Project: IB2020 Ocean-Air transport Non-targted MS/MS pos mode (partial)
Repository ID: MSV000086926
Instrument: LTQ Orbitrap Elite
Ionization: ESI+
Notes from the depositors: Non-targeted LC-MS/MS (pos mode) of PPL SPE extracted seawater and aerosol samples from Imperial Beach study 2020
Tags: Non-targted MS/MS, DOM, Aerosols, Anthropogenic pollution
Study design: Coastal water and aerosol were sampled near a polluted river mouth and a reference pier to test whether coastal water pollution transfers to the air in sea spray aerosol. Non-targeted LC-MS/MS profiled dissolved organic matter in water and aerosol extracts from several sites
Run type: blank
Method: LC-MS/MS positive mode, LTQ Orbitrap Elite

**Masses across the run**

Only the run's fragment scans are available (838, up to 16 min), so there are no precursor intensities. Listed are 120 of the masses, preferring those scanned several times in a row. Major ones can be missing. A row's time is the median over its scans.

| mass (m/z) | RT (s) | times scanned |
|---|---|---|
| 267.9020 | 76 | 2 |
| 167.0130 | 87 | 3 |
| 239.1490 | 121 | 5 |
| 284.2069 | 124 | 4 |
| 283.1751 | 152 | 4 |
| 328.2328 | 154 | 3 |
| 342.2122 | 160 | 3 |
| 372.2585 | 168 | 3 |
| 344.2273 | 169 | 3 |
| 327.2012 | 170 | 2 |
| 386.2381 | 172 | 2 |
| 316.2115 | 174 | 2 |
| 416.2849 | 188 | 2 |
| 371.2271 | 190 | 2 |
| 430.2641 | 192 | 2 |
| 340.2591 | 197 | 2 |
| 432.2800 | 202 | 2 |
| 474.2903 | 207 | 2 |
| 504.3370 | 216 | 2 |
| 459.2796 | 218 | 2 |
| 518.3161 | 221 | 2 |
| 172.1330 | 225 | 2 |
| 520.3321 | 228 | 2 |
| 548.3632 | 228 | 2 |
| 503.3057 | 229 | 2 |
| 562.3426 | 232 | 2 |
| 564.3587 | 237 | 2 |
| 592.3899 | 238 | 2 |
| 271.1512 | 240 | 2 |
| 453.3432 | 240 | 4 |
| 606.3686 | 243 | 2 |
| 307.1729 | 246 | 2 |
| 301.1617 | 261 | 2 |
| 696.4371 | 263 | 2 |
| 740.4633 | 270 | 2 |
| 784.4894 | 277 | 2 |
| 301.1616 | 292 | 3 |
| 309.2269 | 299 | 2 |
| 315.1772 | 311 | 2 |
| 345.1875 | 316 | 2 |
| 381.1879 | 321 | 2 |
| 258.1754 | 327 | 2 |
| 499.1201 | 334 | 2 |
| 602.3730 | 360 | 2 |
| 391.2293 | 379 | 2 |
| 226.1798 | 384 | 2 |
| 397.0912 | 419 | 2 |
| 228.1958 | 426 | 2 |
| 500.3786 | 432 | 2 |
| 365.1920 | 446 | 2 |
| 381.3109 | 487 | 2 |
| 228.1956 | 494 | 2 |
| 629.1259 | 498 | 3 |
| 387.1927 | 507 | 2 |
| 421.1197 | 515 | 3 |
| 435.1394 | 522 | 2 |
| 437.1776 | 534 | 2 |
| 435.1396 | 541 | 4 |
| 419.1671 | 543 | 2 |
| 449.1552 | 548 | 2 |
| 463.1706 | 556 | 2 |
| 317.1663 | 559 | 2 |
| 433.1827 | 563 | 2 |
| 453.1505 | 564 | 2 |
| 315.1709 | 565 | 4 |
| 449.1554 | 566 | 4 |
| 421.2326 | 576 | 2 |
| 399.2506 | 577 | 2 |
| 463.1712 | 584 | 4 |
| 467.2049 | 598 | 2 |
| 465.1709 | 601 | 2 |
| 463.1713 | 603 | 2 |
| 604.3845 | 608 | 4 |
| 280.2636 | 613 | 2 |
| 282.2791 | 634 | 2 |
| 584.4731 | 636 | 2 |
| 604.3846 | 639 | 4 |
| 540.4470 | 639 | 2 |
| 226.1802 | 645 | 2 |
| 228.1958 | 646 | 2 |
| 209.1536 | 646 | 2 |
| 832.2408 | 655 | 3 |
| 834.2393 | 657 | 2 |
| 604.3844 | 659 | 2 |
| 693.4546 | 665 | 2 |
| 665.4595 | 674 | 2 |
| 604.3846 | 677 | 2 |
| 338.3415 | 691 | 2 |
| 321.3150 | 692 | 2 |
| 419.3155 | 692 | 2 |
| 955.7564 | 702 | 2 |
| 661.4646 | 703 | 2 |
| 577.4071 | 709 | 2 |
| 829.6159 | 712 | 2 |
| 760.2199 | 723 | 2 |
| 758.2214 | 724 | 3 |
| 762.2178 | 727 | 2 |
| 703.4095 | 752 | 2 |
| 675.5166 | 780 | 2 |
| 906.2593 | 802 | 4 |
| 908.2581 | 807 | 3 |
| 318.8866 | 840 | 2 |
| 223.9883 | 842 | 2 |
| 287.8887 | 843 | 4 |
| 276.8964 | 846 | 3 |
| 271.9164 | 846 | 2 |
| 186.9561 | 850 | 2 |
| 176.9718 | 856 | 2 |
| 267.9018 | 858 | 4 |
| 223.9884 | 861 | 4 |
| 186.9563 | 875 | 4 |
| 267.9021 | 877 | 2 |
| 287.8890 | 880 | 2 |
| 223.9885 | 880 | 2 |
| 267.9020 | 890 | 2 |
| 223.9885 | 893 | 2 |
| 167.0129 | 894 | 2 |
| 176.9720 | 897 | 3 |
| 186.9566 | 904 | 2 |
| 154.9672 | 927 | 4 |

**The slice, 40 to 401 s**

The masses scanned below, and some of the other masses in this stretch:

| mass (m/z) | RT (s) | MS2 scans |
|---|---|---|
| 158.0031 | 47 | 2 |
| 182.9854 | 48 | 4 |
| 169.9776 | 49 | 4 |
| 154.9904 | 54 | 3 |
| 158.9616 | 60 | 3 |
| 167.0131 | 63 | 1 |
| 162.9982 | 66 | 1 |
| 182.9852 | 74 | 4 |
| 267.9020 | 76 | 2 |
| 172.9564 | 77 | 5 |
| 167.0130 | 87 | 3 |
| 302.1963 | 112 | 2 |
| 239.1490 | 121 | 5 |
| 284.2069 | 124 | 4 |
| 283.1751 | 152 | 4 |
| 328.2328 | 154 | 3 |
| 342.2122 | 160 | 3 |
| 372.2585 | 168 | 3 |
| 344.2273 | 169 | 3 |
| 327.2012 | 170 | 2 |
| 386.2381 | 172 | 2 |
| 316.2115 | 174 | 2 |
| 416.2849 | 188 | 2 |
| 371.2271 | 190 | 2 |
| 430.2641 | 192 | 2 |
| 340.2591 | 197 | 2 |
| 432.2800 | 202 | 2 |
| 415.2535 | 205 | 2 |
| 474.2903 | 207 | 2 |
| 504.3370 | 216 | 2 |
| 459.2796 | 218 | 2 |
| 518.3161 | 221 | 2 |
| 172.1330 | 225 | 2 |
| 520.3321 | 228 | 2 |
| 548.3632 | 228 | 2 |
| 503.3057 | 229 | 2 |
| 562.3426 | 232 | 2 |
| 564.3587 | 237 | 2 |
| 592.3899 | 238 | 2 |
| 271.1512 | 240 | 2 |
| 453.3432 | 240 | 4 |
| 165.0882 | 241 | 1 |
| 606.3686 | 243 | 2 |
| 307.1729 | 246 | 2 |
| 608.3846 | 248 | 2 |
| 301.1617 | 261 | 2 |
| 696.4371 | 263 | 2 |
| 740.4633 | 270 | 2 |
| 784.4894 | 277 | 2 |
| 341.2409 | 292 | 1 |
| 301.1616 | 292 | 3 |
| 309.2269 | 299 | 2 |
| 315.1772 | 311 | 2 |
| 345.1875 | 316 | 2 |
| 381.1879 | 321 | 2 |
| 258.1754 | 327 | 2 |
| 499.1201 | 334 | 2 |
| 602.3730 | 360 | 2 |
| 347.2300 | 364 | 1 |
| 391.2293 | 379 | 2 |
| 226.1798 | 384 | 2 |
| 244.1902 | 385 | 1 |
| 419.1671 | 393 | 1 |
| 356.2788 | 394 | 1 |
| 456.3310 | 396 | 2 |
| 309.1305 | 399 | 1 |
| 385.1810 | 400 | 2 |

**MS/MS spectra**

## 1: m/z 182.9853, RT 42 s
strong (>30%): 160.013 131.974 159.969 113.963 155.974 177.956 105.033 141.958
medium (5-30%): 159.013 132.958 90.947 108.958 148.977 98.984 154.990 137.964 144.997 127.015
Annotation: Reads as inorganic or metal-containing ion.

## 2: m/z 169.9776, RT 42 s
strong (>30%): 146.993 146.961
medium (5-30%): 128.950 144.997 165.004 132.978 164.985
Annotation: Reads as inorganic or metal-containing ion. This scan alone may not settle the call.

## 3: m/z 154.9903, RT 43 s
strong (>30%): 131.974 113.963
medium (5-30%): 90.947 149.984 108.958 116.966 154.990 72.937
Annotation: Reads as inorganic or metal-containing ion.

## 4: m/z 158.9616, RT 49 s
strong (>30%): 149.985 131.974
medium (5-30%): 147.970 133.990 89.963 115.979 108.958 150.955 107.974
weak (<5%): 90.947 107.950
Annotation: Reads as salt cluster ion.

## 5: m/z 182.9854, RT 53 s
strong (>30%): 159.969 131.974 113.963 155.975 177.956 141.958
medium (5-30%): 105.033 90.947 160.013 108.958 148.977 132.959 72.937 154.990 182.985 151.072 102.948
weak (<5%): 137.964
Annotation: Reads as inorganic or metal-containing ion.

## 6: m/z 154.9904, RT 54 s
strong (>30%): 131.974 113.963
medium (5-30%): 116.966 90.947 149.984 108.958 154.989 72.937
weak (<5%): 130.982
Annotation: Reads as inorganic or metal-containing ion.

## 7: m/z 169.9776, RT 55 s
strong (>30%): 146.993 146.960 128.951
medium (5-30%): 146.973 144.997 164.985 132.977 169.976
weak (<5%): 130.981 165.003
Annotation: Reads as inorganic or metal-containing ion. This scan alone may not settle the call.

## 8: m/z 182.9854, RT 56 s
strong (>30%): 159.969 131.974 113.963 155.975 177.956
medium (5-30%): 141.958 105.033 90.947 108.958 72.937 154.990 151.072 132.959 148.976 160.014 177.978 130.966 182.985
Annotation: Reads as inorganic or metal-containing ion.

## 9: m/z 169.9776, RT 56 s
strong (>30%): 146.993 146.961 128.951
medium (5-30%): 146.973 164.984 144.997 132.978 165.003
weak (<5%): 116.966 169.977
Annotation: Reads as inorganic or metal-containing ion. This scan alone may not settle the call.

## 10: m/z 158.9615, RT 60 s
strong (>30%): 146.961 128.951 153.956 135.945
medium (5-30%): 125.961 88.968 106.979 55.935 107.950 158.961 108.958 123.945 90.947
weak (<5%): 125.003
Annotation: Reads as salt cluster ion.

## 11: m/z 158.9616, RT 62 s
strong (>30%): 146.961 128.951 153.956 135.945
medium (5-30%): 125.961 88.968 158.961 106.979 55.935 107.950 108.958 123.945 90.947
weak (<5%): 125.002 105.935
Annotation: Reads as salt cluster ion.

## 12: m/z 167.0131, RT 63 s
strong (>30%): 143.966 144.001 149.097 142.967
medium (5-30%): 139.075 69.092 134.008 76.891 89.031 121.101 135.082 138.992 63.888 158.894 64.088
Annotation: Reads as inorganic or metal-containing ion. This scan alone may not settle the call.

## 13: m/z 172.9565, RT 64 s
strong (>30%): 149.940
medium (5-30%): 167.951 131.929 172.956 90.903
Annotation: Reads as inorganic or metal-containing ion.

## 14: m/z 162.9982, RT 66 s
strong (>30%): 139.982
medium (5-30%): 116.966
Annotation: Reads as inorganic or metal-containing ion.

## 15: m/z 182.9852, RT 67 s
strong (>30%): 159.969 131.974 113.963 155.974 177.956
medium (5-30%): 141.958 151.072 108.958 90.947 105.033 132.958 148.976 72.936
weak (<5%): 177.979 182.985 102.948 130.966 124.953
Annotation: Reads as inorganic or metal-containing ion.

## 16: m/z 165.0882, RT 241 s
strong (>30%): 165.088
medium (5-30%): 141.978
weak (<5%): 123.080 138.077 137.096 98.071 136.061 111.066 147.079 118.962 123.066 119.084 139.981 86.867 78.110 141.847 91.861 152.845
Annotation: Best ion formula, uncertain: C6H9N6+.

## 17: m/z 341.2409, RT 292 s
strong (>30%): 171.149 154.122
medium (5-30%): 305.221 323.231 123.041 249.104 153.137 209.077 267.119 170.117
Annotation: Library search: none. No confident formula. Mass differences fit H2O to 323.231.

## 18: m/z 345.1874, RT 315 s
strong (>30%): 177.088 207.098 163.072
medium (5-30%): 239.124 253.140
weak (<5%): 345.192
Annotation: Best ion formula, uncertain: C15H30NaO7+. This scan alone may not settle the call.
Ranked candidates for C15H30O7 [M+Na]+:
CCCCOCCOCCOCCOCCOCCC(=O)O (28%)
none of these (72%)
Fragment ions:
239.124 C11H20NaO4+
253.140 C12H22NaO4+ (C3H8O3 lost)

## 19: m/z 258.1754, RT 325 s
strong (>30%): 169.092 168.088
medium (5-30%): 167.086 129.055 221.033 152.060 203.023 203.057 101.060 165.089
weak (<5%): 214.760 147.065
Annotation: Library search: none. No confident formula.

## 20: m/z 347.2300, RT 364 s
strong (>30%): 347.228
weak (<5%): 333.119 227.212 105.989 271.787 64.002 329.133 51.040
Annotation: Best ion formula, uncertain: C18H32N2NaO3+. Another ion of the same compound would help confirm this.

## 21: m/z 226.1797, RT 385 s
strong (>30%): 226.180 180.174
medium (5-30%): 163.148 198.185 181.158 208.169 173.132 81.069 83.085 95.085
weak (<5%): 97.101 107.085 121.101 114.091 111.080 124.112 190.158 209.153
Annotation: The ion is C13H24NO2+.
Fragment ions:
81.069 C6H9+
83.085 C6H11+
95.085 C7H11+
97.101 C7H13+
107.085 C8H11+
111.080 C7H11O+
114.091 C6H12NO+
121.101 C9H13+
124.112 C8H14N+
163.148 C12H19+ (CH5NO2 lost)
173.132 C13H17+ (2 H2O + NH3 lost)
180.174 C12H22N+ (CH2O2 lost)
181.158 C12H21O+ (CH3NO lost)
190.158 C13H20N+ (2 H2O lost)
198.185 C12H24NO+ (CO lost)
208.169 C13H22NO+ (H2O lost)
209.153 C13H21O2+ (NH3 lost)
226.180 precursor

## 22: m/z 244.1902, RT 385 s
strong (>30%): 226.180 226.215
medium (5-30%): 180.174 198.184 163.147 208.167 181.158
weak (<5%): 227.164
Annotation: C13H26NO3+; most likely C13H25NO3 as [M+H]+. No structure assigned.
Ranked candidates for C13H25NO3 [M+H]+:
13-amino-13-oxotridecanoic acid, NC(=O)CCCCCCCCCCCC(=O)O (in silico) (8%)
N-Undecanoylglycine, CCCCCCCCCCC(=O)NCC(=O)O (5%)
NCCCC(=O)CCCCCCCCC(=O)O (in silico) (4%)
none of these (83%)
Fragment ions:
163.147 C12H19+
180.174 C12H22N+ (CH2O2 + H2O lost)
181.158 C12H21O+ (CH5NO2 lost)
198.184 C12H24NO+ (CH2O2 lost)
226.180 C13H24NO2+ (H2O lost)
227.164 C13H23O3+ (NH3 lost)

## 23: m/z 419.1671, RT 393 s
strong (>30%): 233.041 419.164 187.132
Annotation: The ion is C20H28NaO8+.
Fragment ions:
187.132 C10H19O3+
233.041 C10H10NaO5+
419.164 precursor

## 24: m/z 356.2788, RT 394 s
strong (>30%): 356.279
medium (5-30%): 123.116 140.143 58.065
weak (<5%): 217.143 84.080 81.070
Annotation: The ion is C20H38NO4+. Likely class: Fatty Acyls.
Fragment ions:
58.065 C3H8N+
81.070 C6H9+
84.080 C5H10N+
123.116 C9H15+
140.143 C9H18N+
217.143 C11H21O4+
356.279 precursor

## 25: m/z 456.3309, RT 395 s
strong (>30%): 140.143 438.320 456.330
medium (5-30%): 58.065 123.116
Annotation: C25H46NO6+; most likely C25H45NO6 as [M+H]+. No structure assigned.
Fragment ions:
58.065 C3H8N+
123.116 C9H15+
140.143 C9H18N+
438.320 C25H44NO5+ (H2O lost)
456.330 precursor

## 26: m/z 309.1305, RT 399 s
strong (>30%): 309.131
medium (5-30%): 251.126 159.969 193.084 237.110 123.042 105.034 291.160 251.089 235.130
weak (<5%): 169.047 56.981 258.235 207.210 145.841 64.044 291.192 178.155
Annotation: Best ion formula, uncertain: C14H22NaO6+.

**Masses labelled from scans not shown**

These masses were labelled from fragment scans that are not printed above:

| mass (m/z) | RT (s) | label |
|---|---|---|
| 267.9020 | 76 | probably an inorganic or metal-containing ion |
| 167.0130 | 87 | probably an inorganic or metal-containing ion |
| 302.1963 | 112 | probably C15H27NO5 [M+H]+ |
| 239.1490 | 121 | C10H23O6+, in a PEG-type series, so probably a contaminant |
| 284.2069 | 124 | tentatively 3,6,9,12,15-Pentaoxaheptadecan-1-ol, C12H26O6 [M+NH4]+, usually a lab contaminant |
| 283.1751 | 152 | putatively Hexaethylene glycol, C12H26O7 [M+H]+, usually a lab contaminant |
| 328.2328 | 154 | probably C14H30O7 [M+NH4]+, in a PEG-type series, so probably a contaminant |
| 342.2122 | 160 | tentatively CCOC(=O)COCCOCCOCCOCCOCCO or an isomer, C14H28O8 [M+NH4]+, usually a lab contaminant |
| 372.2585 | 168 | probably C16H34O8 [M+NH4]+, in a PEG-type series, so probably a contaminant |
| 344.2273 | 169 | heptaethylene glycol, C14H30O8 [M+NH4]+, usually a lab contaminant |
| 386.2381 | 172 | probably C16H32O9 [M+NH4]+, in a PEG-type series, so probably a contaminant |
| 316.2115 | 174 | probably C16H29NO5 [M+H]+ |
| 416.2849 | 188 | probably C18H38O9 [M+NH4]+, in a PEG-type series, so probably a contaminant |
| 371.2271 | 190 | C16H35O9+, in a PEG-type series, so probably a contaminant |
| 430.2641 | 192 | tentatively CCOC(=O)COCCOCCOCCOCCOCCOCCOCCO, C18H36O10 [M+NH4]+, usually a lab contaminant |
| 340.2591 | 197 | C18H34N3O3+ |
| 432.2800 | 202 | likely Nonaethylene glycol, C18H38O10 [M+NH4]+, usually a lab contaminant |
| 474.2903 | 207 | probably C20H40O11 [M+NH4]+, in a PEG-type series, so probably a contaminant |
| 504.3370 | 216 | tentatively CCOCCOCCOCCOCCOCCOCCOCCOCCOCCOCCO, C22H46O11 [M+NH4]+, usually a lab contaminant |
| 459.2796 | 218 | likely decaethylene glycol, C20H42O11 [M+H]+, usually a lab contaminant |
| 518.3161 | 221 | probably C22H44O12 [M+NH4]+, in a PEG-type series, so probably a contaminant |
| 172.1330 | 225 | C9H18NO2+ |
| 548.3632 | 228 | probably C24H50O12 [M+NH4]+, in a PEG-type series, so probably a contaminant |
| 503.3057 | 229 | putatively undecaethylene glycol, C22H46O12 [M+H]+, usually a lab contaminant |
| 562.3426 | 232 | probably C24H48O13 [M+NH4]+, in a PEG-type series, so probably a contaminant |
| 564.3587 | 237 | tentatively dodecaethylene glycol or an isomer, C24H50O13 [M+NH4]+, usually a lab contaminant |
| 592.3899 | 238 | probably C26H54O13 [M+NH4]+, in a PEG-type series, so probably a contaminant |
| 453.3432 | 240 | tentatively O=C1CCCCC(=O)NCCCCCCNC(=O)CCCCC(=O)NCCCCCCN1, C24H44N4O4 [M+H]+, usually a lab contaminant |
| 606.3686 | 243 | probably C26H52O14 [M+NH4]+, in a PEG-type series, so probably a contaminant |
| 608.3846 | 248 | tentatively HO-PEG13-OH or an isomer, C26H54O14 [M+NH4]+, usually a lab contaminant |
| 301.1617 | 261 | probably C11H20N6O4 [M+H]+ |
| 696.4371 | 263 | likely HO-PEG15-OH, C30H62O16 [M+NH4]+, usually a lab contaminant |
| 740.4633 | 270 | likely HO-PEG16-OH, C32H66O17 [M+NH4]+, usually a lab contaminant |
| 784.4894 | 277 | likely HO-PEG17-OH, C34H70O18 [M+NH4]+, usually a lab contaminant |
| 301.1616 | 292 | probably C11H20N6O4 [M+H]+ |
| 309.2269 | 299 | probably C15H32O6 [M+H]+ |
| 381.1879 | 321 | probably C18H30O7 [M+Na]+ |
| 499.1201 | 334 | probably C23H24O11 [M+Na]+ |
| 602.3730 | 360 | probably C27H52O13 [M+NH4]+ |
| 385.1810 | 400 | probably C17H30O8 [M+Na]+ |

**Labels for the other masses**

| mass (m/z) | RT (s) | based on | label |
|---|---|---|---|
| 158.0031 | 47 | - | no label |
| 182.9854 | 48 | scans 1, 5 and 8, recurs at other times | probably an inorganic or metal-containing ion (perhaps background, or a peak's tail) |
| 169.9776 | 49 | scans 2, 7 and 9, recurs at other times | probably an inorganic or metal-containing ion (perhaps background, or a peak's tail) |
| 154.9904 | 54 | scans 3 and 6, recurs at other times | probably an inorganic or metal-containing ion (perhaps background, or a peak's tail) |
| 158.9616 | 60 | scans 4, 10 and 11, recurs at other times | probably a salt cluster ion (perhaps background, or a peak's tail) |
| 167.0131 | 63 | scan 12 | probably an inorganic or metal-containing ion |
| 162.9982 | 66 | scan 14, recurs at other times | probably an inorganic or metal-containing ion (perhaps background, or a peak's tail) |
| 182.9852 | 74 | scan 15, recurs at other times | probably an inorganic or metal-containing ion (perhaps background, or a peak's tail) |
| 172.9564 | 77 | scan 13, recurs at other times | probably an inorganic or metal-containing ion (perhaps background, or a peak's tail) |
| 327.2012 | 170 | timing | probably [M+H]+ of the molecule that gives 344.2273 (heptaethylene glycol), usually a lab contaminant |
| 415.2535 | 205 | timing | probably [M+H]+ of the molecule that gives 432.2800 (likely Nonaethylene glycol), usually a lab contaminant |
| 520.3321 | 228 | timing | probably [M+NH4]+ of the molecule that gives 503.3057 (putatively undecaethylene glycol), usually a lab contaminant |
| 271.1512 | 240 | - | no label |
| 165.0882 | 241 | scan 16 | tentatively C6H9N6+ |
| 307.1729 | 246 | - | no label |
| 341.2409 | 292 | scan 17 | no label |
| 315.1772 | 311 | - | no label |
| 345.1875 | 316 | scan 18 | tentatively C15H30NaO7+ |
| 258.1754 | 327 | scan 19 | no label |
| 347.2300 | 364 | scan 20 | tentatively C18H32N2NaO3+ |
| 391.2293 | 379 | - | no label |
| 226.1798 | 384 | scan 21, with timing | probably [M+H-H2O]+ of the molecule that gives 244.1902 (C13H25NO3) |
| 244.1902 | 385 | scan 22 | probably C13H25NO3 [M+H]+ |
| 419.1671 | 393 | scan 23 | C20H28NaO8+ |
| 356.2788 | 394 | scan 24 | C20H38NO4+ |
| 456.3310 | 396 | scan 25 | probably C25H45NO6 [M+H]+ |
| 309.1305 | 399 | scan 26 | tentatively C14H22NaO6+ |

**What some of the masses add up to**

- At 169 s, 2 masses probably come from one molecule, heptaethylene glycol (C14H30O8), usually a lab contaminant: 344.2273 [M+NH4]+ and 327.2012 [M+H]+.
- At 202 s, 2 masses probably come from one molecule, likely Nonaethylene glycol (C18H38O10), usually a lab contaminant: 432.2800 [M+NH4]+ and 415.2535 [M+H]+.
- At 229 s, 2 masses probably come from one molecule, putatively undecaethylene glycol (C22H46O12), usually a lab contaminant: 503.3057 [M+H]+ and 520.3321 [M+NH4]+.
- At 385 s, 2 masses probably come from one molecule, C13H25NO3: 244.1902 [M+H]+ and 226.1798 [M+H-H2O]+.